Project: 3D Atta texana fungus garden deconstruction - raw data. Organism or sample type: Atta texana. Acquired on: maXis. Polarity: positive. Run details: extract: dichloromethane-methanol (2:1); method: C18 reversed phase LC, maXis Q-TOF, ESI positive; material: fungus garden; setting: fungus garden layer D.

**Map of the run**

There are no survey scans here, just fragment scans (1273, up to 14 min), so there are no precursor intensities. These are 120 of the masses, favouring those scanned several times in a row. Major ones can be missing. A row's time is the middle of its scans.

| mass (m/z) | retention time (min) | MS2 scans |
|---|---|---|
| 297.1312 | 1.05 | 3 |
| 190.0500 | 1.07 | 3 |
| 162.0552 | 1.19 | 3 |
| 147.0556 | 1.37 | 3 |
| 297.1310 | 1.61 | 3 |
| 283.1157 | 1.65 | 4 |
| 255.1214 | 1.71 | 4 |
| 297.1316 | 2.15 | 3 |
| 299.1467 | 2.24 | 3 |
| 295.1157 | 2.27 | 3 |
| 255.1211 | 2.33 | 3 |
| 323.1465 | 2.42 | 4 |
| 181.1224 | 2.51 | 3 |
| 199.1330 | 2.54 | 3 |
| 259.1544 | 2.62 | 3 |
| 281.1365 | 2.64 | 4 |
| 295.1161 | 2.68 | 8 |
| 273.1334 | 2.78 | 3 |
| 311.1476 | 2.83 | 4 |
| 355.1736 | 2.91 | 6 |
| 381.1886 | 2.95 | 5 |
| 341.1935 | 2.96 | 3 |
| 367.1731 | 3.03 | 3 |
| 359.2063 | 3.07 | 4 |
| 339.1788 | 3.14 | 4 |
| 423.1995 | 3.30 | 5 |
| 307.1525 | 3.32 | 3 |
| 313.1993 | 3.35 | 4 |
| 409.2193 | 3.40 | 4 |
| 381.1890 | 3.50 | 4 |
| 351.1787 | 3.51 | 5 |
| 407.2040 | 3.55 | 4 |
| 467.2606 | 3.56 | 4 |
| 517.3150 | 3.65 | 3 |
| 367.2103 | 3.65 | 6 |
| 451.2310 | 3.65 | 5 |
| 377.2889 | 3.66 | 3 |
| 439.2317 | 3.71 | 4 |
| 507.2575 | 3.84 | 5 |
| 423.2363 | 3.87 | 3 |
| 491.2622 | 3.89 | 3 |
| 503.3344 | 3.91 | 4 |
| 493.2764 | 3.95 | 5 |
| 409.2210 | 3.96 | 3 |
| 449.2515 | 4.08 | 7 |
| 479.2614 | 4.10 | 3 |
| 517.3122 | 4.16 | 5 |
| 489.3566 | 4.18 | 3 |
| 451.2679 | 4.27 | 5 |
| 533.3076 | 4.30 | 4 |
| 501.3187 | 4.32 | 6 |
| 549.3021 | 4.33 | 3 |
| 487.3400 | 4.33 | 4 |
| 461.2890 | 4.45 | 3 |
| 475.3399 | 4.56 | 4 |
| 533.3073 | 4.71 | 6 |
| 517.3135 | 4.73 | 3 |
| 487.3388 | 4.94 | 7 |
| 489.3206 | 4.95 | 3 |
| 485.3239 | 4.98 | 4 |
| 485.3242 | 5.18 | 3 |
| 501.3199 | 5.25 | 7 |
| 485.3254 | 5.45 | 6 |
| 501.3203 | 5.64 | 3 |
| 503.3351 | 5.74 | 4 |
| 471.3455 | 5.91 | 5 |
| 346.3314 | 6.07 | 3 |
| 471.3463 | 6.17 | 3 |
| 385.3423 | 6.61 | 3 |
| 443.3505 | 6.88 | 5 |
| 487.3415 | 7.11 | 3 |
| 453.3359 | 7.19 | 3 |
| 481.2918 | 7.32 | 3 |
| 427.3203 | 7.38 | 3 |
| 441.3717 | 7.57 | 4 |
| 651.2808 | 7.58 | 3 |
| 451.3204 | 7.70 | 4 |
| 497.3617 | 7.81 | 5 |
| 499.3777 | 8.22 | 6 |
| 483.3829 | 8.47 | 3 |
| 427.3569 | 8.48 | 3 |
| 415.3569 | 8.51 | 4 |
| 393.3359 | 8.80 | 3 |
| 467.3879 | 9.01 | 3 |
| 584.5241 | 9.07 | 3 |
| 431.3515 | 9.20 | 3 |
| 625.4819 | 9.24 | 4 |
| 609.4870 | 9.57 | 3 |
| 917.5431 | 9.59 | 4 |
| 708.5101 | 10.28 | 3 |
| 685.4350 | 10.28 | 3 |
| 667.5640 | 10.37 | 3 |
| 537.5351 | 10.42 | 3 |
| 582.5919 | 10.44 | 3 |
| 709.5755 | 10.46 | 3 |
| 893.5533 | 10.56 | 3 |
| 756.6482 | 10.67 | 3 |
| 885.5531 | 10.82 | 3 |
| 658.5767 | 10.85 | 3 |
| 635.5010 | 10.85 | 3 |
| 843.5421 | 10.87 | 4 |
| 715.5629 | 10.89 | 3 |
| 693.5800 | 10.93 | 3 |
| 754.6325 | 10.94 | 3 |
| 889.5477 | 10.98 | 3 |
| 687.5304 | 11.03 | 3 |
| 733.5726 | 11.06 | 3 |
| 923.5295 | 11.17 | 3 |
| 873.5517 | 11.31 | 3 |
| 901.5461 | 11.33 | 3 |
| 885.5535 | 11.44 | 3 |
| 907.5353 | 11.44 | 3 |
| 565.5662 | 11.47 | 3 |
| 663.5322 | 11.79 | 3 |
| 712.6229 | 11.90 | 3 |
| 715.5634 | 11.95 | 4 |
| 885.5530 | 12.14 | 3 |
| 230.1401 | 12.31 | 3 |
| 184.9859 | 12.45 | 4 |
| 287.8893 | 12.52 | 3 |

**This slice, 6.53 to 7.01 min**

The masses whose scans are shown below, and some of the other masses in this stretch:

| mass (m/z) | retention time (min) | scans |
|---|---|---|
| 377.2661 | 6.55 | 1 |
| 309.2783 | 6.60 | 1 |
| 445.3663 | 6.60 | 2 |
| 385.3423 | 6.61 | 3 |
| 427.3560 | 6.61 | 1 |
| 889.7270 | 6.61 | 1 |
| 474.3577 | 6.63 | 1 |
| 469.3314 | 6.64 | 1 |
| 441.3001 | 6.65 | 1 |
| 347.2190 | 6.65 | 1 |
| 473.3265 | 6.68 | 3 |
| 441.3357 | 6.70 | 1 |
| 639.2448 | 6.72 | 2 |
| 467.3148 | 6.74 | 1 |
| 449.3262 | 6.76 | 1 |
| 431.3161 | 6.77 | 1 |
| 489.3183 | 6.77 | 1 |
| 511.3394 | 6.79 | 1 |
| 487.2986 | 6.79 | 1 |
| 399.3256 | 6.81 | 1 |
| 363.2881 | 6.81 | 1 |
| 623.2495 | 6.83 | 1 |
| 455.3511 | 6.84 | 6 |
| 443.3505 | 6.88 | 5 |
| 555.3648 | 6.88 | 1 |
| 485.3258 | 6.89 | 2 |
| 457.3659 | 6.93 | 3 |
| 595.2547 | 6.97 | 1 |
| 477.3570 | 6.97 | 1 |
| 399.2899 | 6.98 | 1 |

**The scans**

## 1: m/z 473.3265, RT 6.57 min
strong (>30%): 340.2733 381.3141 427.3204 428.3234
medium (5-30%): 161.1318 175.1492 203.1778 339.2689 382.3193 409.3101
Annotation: C29H45O5+; most likely C29H44O5 as [M+H]+. No structure assigned. Confidence 0.96.
Peak assignments: 161.1318 C12H17+ | 339.2689 C24H35O+ | 381.3141 C27H41O+ (C2H4O4 lost) | 409.3101 C28H41O2+ (CH2O2 + H2O lost) | 427.3204 C28H43O3+ (CH2O2 lost)

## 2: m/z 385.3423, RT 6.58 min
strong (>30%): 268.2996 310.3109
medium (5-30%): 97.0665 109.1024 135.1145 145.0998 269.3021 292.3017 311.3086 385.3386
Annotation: Tentative composition C22H45N2O3+. A better scan would help confirm this. Confidence 0.79.
Peak assignments: 268.2996 C18H38N+ | 310.3109 C20H40NO+ (C2H5NO2 lost) | 385.3386 C22H45N2O3+ precursor

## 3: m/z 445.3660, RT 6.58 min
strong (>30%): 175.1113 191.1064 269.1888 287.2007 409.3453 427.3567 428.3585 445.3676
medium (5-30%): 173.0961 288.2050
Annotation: Composition C29H49O3+; not identified further. Confidence 1.00. Class: Steroids and steroid derivatives.
Peak assignments: 173.0961 C12H13O+ | 175.1113 C12H15O+ | 191.1064 C12H15O2+ | 287.2007 C19H27O2+ | 409.3453 C29H45O+ (2 H2O lost) | 427.3567 C29H47O2+ (H2O lost) | 445.3676 C29H49O3+ precursor

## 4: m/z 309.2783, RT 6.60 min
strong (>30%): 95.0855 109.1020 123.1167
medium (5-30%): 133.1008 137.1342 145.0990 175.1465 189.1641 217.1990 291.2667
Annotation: Composition C20H37O2+; not identified further. Confidence 1.00.
Peak assignments: 95.0855 C7H11+ | 109.1020 C8H13+ | 123.1167 C9H15+ | 291.2667 C20H35O+ (H2O lost)

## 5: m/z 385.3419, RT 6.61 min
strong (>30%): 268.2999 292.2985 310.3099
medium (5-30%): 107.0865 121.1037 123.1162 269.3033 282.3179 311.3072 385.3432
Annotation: Tentative composition C22H45N2O3+. A better scan would help confirm this. Confidence 0.79.
Peak assignments: 123.1162 C9H15+ | 268.2999 C18H38N+ | 292.2985 C20H38N+ (C2H7NO3 lost) | 310.3099 C20H40NO+ (C2H5NO2 lost) | 385.3432 C22H45N2O3+ precursor

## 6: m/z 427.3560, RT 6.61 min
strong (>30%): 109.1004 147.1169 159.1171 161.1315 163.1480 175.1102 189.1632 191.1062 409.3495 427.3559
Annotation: Composition C29H47O2+; not identified further. A better scan would help confirm this. Confidence 0.97.
Structure candidates for C29H46O2 [M+H]+, most likely first: CC(=O)OC1CCC2(C)C(=CCC3C2CCC2(C)C(=C(C)CCCC(C)C)CCC32)C1: 10% | CC(=O)OC1CCC2(C)C(=CCC3C2CCC2(C)C(C(C)C=CCC(C)C)CCC32)C1: 5% | 7-Oxostigmasterol, CCC(C=CC(C)C1CCC2C3C(=O)C=C4CC(O)CCC4(C)C3CCC12C)C(C)C: 5% | C=C(CCC(C)C1CCC2C3C(=O)C=C4CC(O)CCC4(C)C3CCC12C)C(C)CC: 3% | not listed: 77%
Peak assignments: 109.1004 C8H13+ | 159.1171 C12H15+ | 161.1315 C12H17+ | 163.1480 C12H19+ | 189.1632 C14H21+ | 191.1062 C12H15O2+ | 427.3559 C29H47O2+ precursor

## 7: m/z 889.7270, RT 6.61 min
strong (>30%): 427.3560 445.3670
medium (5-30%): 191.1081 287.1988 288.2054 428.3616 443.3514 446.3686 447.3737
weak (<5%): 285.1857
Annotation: Composition C58H97O6+; not identified further. Confidence 0.97. Class: Steroids and steroid derivatives.
Peak assignments: 285.1857 C19H25O2+ | 427.3560 C29H47O2+ | 443.3514 C29H47O3+ | 445.3670 C29H49O3+

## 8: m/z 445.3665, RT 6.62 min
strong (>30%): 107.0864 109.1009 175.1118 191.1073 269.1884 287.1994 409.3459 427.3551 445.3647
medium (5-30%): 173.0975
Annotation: Composition C29H49O3+; not identified further. Confidence 1.00. Class: Steroids and steroid derivatives.
Peak assignments: 109.1009 C8H13+ | 175.1118 C12H15O+ | 191.1073 C12H15O2+ | 287.1994 C19H27O2+ | 409.3459 C29H45O+ (2 H2O lost) | 427.3551 C29H47O2+ (H2O lost) | 445.3647 C29H49O3+ precursor

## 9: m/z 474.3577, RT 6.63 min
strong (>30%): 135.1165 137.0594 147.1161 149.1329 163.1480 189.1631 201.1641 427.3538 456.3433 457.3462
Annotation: Composition C29H48NO4+; not identified further. Confidence 0.94.
Peak assignments: 137.0594 C8H9O2+ | 149.1329 C11H17+ | 163.1480 C12H19+ | 189.1631 C14H21+ | 201.1641 C15H21+

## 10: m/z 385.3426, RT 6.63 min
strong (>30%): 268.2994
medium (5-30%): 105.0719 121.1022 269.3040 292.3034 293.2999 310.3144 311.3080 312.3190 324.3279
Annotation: Tentative composition C22H45N2O3+. Confidence 0.54.
Peak assignments: 268.2994 C18H38N+

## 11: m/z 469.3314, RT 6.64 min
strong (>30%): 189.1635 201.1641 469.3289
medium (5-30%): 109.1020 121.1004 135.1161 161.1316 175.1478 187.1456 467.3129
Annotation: Composition C30H45O4+; not identified further. Confidence 1.00.
Peak assignments: 109.1020 C8H13+ | 161.1316 C12H17+ | 175.1478 C13H19+ | 189.1635 C14H21+ | 201.1641 C15H21+ | 469.3289 C30H45O4+ precursor

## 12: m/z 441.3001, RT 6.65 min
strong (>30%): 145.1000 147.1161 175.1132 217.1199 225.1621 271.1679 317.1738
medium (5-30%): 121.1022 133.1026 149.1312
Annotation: C28H41O4+; most likely C28H40O4 as [M+H]+. No structure assigned.

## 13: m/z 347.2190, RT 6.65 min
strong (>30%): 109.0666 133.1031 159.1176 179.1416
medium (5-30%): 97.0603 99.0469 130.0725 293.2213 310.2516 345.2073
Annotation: Composition C19H32NaO4+; not identified further. Another ion of the same compound would help confirm this.

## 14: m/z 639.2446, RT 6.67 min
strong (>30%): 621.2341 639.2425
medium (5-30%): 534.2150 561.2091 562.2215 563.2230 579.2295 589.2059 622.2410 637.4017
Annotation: Tentative composition C35H35N4O8+. Confidence 0.88. Class: Tetrapyrroles and derivatives.
Peak assignments: 534.2150 C33H30N2O5+• | 561.2091 C30H31N3O8+• | 589.2059 C34H29N4O6+ | 621.2341 C35H33N4O7+ (H2O lost) | 622.2410 C35H34N4O7+• | 639.2425 C35H35N4O8+ precursor

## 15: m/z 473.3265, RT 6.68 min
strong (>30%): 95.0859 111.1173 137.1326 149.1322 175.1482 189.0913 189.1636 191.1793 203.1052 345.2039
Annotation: Tentative composition C29H45O5+. Confidence 0.81.
Peak assignments: 95.0859 C7H11+ | 111.1173 C8H15+ | 137.1326 C10H17+ | 149.1322 C11H17+ | 175.1482 C13H19+ | 189.0913 C12H13O2+ | 189.1636 C14H21+ | 191.1793 C14H23+

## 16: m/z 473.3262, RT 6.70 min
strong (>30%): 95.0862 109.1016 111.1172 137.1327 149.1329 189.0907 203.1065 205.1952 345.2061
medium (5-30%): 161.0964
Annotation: Tentative composition C29H45O5+. Confidence 0.65.
Peak assignments: 95.0862 C7H11+ | 109.1016 C8H13+ | 111.1172 C8H15+ | 137.1327 C10H17+ | 149.1329 C11H17+ | 161.0964 C11H13O+ | 189.0907 C12H13O2+ | 203.1065 C13H15O2+ | 205.1952 C15H25+ | 345.2061 C21H29O4+

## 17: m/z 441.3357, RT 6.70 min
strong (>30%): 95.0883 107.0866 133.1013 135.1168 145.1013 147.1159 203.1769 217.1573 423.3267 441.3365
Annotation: Composition C29H45O3+; not identified further. Confidence 1.00.
Peak assignments: 423.3267 C29H43O2+ (H2O lost) | 441.3365 C29H45O3+ precursor

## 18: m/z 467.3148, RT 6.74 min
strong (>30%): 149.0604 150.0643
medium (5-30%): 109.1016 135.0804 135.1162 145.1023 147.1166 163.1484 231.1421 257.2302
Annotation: Tentative composition C30H43O4+. Confidence 0.74.
Peak assignments: 109.1016 C8H13+ | 135.0804 C9H11O+ | 149.0604 C9H9O2+ | 163.1484 C12H19+

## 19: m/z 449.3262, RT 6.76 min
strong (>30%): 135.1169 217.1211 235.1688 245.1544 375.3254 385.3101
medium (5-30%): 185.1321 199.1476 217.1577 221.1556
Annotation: Tentative composition C27H45O5+. Confidence 0.82.
Peak assignments: 185.1321 C14H17+ | 199.1476 C15H19+ | 217.1211 C14H17O2+ | 217.1577 C15H21O+ | 235.1688 C15H23O2+ | 245.1544 C16H21O2+ | 375.3254 C25H43O2+ (C2H2O3 lost) | 385.3101 C26H41O2+ (CH2O2 + H2O lost)

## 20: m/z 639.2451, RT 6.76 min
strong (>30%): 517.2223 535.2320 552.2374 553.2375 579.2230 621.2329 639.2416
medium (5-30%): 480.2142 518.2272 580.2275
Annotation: C35H35N4O8+; most likely C35H34N4O8 as [M+H]+. No structure assigned. Confidence 0.96.
Peak assignments: 518.2272 C29H32N3O6+ | 552.2374 C34H34NO6+ (CHN3O2 lost) | 579.2230 C33H31N4O6+ (C2H4O2 lost) | 621.2329 C35H33N4O7+ (H2O lost) | 639.2416 C35H35N4O8+ precursor

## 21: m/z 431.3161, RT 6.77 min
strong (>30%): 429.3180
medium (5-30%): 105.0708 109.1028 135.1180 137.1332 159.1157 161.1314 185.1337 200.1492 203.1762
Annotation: Tentative composition C27H43O4+. A better scan would help confirm this. Some main peaks are unassigned, so the spectrum may be mixed.

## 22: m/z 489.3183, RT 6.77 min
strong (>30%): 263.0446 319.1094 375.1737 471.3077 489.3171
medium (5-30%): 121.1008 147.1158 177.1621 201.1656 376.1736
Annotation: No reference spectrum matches. Formula: undetermined. Mass differences fit H2O to 471.3077.

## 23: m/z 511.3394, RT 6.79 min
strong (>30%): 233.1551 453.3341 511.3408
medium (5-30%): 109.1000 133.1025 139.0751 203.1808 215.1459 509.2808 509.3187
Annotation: Tentative composition C30H48NaO5+.

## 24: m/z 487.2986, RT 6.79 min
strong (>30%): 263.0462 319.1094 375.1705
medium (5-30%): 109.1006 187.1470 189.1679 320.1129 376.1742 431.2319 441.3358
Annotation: C29H44O4P+; most likely C29H43O4P as [M+H]+. No structure assigned. A better scan would help confirm this. Confidence 0.76.
Structure candidates for C29H43O4P [M+H]+, most likely first: CC(C)(C)c1cc2c(c(C(C)(C)C)c1)OP(=O)(O)Oc1c(cc(C(C)(C)C)cc1C(C)(C)C)C2: 16% | not listed: 84%
Peak assignments: 109.1006 C8H13+ | 187.1470 C14H19+ | 263.0462 C13H12O4P+ | 319.1094 C17H20O4P+ | 375.1705 C21H28O4P+

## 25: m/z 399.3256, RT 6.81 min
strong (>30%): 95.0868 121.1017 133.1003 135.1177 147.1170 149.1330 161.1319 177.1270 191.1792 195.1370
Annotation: Tentative composition C27H43O2+. Confidence 0.82.
Peak assignments: 149.1330 C11H17+ | 161.1319 C12H17+ | 177.1270 C12H17O+ | 191.1792 C14H23+ | 195.1370 C12H19O2+

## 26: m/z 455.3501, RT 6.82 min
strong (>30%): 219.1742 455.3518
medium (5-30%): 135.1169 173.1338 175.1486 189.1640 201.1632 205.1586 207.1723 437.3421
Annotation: C30H47O3+; most likely C30H46O3 as [M+H]+. No structure assigned. Confidence 0.83.
Peak assignments: 175.1486 C13H19+ | 189.1640 C14H21+ | 201.1632 C15H21+ | 205.1586 C14H21O+ | 219.1742 C15H23O+ | 437.3421 C30H45O2+ (H2O lost) | 455.3518 C30H47O3+ precursor

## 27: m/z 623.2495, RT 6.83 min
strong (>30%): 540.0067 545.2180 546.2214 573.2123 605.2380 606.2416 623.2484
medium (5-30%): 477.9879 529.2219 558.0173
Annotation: C35H35N4O7+; most likely C35H34N4O7 as [M+H]+. No structure assigned. Confidence 0.79.
Peak assignments: 545.2180 C33H29N4O4+ (C2H6O3 lost) | 573.2123 C34H29N4O5+ | 605.2380 C35H33N4O6+ (H2O lost) | 623.2484 C35H35N4O7+ precursor

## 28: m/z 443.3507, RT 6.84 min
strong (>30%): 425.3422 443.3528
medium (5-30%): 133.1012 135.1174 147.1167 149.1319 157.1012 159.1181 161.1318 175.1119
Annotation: Composition C29H47O3+; not identified further. A better scan would help confirm this. Confidence 0.95.
Peak assignments: 149.1319 C11H17+ | 157.1012 C12H13+ | 161.1318 C12H17+ | 175.1119 C12H15O+ | 425.3422 C29H45O2+ (H2O lost) | 443.3528 C29H47O3+ precursor

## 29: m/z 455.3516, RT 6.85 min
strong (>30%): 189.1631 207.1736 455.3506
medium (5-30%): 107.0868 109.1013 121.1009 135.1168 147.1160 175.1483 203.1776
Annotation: C30H47O3+; most likely C30H46O3 as [M+H]+. No structure assigned. Confidence 0.97. Class: Prenol lipids.
Peak assignments: 109.1013 C8H13+ | 175.1483 C13H19+ | 189.1631 C14H21+ | 207.1736 C14H23O+ | 455.3506 C30H47O3+ precursor

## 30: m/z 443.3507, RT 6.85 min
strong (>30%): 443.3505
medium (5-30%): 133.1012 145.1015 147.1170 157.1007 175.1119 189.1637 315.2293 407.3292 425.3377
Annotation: Tentative composition C29H47O3+. A better scan would help confirm this. Confidence 0.75.
Peak assignments: 157.1007 C12H13+ | 175.1119 C12H15O+ | 189.1637 C14H21+ | 407.3292 C29H43O+ (2 H2O lost) | 443.3505 C29H47O3+ precursor

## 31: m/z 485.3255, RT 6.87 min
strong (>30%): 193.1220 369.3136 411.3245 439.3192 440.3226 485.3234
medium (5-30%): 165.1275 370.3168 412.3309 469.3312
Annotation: C30H45O5+; most likely C30H44O5 as [M+H]+. No structure assigned. Confidence 0.89.
Structure candidates for C30H44O5 [M+H]+, most likely first: CC1(C(=O)O)CCC2(C)CCC3(C)C(=CC(=O)C4C5(C)CCCC(C)(C(=O)O)C5CCC43C)C2C1: 10% | C=C(C)C1CCC2(C(=O)O)CCC3(C)C(CCC4C5(C)CC(=O)OC(=O)C(C)(C)C5CCC43C)C12: 6% | not listed: 84%
Peak assignments: 165.1275 C11H17O+ | 193.1220 C12H17O2+ | 369.3136 C26H41O+ | 411.3245 C28H43O2+ (C2H2O3 lost) | 439.3192 C29H43O3+ (CH2O2 lost) | 485.3234 C30H45O5+ precursor

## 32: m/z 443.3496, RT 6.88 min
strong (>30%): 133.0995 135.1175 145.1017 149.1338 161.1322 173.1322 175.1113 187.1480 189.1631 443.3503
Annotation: Composition C29H47O3+; not identified further. A better scan would help confirm this. Confidence 0.91.
Peak assignments: 161.1322 C12H17+ | 173.1322 C13H17+ | 175.1113 C12H15O+ | 187.1480 C14H19+ | 189.1631 C14H21+ | 443.3503 C29H47O3+ precursor

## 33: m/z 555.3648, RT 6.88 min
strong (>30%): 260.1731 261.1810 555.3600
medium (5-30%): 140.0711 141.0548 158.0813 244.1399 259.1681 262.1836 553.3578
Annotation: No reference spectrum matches. Formula: undetermined. Small ions: 158.0813 C7H12NO3+, 141.0548 C7H9O3+, 140.0711 C7H10NO2+.

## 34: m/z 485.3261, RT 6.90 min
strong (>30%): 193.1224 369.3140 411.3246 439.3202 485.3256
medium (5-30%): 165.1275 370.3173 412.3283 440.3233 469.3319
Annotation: C30H45O5+; most likely C30H44O5 as [M+H]+. No structure assigned. Confidence 0.89.
Structure candidates for C30H44O5 [M+H]+, most likely first: CC1(C(=O)O)CCC2(C)CCC3(C)C(=CC(=O)C4C5(C)CCCC(C)(C(=O)O)C5CCC43C)C2C1: 10% | C=C(C)C1CCC2(C(=O)O)CCC3(C)C(CCC4C5(C)CC(=O)OC(=O)C(C)(C)C5CCC43C)C12: 6% | not listed: 84%
Peak assignments: 165.1275 C11H17O+ | 193.1224 C12H17O2+ | 369.3140 C26H41O+ | 411.3246 C28H43O2+ (C2H2O3 lost) | 439.3202 C29H43O3+ (CH2O2 lost) | 485.3256 C30H45O5+ precursor

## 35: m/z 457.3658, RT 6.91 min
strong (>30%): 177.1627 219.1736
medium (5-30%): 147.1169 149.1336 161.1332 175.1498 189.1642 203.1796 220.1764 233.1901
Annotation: Composition C30H49O3+; not identified further. A better scan would help confirm this. Confidence 0.98.
Peak assignments: 161.1332 C12H17+ | 177.1627 C13H21+ | 189.1642 C14H21+ | 203.1796 C15H23+ | 219.1736 C15H23O+ | 233.1901 C16H25O+

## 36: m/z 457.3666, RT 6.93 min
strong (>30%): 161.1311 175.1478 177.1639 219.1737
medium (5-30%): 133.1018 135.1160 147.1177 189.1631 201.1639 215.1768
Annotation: Composition C30H49O3+; not identified further. A better scan would help confirm this. Confidence 0.98.
Peak assignments: 175.1478 C13H19+ | 177.1639 C13H21+ | 189.1631 C14H21+ | 201.1639 C15H21+ | 219.1737 C15H23O+

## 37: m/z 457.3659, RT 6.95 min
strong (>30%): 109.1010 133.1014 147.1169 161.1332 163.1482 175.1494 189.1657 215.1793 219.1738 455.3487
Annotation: Composition C30H49O3+; not identified further.

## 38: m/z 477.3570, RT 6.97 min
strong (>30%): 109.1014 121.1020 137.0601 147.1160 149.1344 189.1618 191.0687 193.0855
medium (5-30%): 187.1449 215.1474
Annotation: Composition C29H49O5+; not identified further. Confidence 0.90.
Peak assignments: 109.1014 C8H13+ | 137.0601 C8H9O2+ | 193.0855 C11H13O3+

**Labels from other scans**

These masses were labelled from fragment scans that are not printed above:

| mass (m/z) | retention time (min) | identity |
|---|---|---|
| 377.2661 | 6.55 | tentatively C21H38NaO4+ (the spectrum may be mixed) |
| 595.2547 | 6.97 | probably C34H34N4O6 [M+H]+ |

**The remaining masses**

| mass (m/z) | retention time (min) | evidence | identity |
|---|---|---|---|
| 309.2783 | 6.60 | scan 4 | C20H37O2+ |
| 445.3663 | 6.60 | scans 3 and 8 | C29H49O3+ |
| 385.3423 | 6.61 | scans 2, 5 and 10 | tentatively C22H45N2O3+ |
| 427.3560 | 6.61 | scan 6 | probably C29H47O2+ |
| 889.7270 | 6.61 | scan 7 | C58H97O6+ |
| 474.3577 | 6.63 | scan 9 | C29H48NO4+ |
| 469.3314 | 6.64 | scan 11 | C30H45O4+ |
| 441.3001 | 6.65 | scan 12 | probably C28H40O4 [M+H]+ |
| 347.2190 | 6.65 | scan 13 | probably C19H32NaO4+ |
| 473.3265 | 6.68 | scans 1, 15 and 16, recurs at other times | probably C29H44O5 [M+H]+ (perhaps background, or a peak's tail) |
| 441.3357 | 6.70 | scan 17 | C29H45O3+ |
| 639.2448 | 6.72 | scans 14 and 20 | probably C35H34N4O8 [M+H]+ |
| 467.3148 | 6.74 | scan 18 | tentatively C30H43O4+ |
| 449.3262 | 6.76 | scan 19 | tentatively C27H45O5+ |
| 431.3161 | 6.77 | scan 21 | tentatively C27H43O4+ (the spectrum may be mixed) |
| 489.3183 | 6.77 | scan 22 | unassigned |
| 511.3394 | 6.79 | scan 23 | tentatively C30H48NaO5+ |
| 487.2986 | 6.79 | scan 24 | probably C29H43O4P [M+H]+ |
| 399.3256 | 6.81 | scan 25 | tentatively C27H43O2+ |
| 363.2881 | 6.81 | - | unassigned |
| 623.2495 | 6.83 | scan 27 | probably C35H34N4O7 [M+H]+ |
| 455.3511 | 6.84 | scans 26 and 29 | probably C30H46O3 [M+H]+ |
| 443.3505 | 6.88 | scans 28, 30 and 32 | probably C29H47O3+ |
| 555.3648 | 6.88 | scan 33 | unassigned |
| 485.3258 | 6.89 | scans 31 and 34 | probably C30H44O5 [M+H]+ |
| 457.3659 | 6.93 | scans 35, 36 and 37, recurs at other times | probably C30H49O3+ (perhaps background, or a peak's tail) |
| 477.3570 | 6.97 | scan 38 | C29H49O5+ |
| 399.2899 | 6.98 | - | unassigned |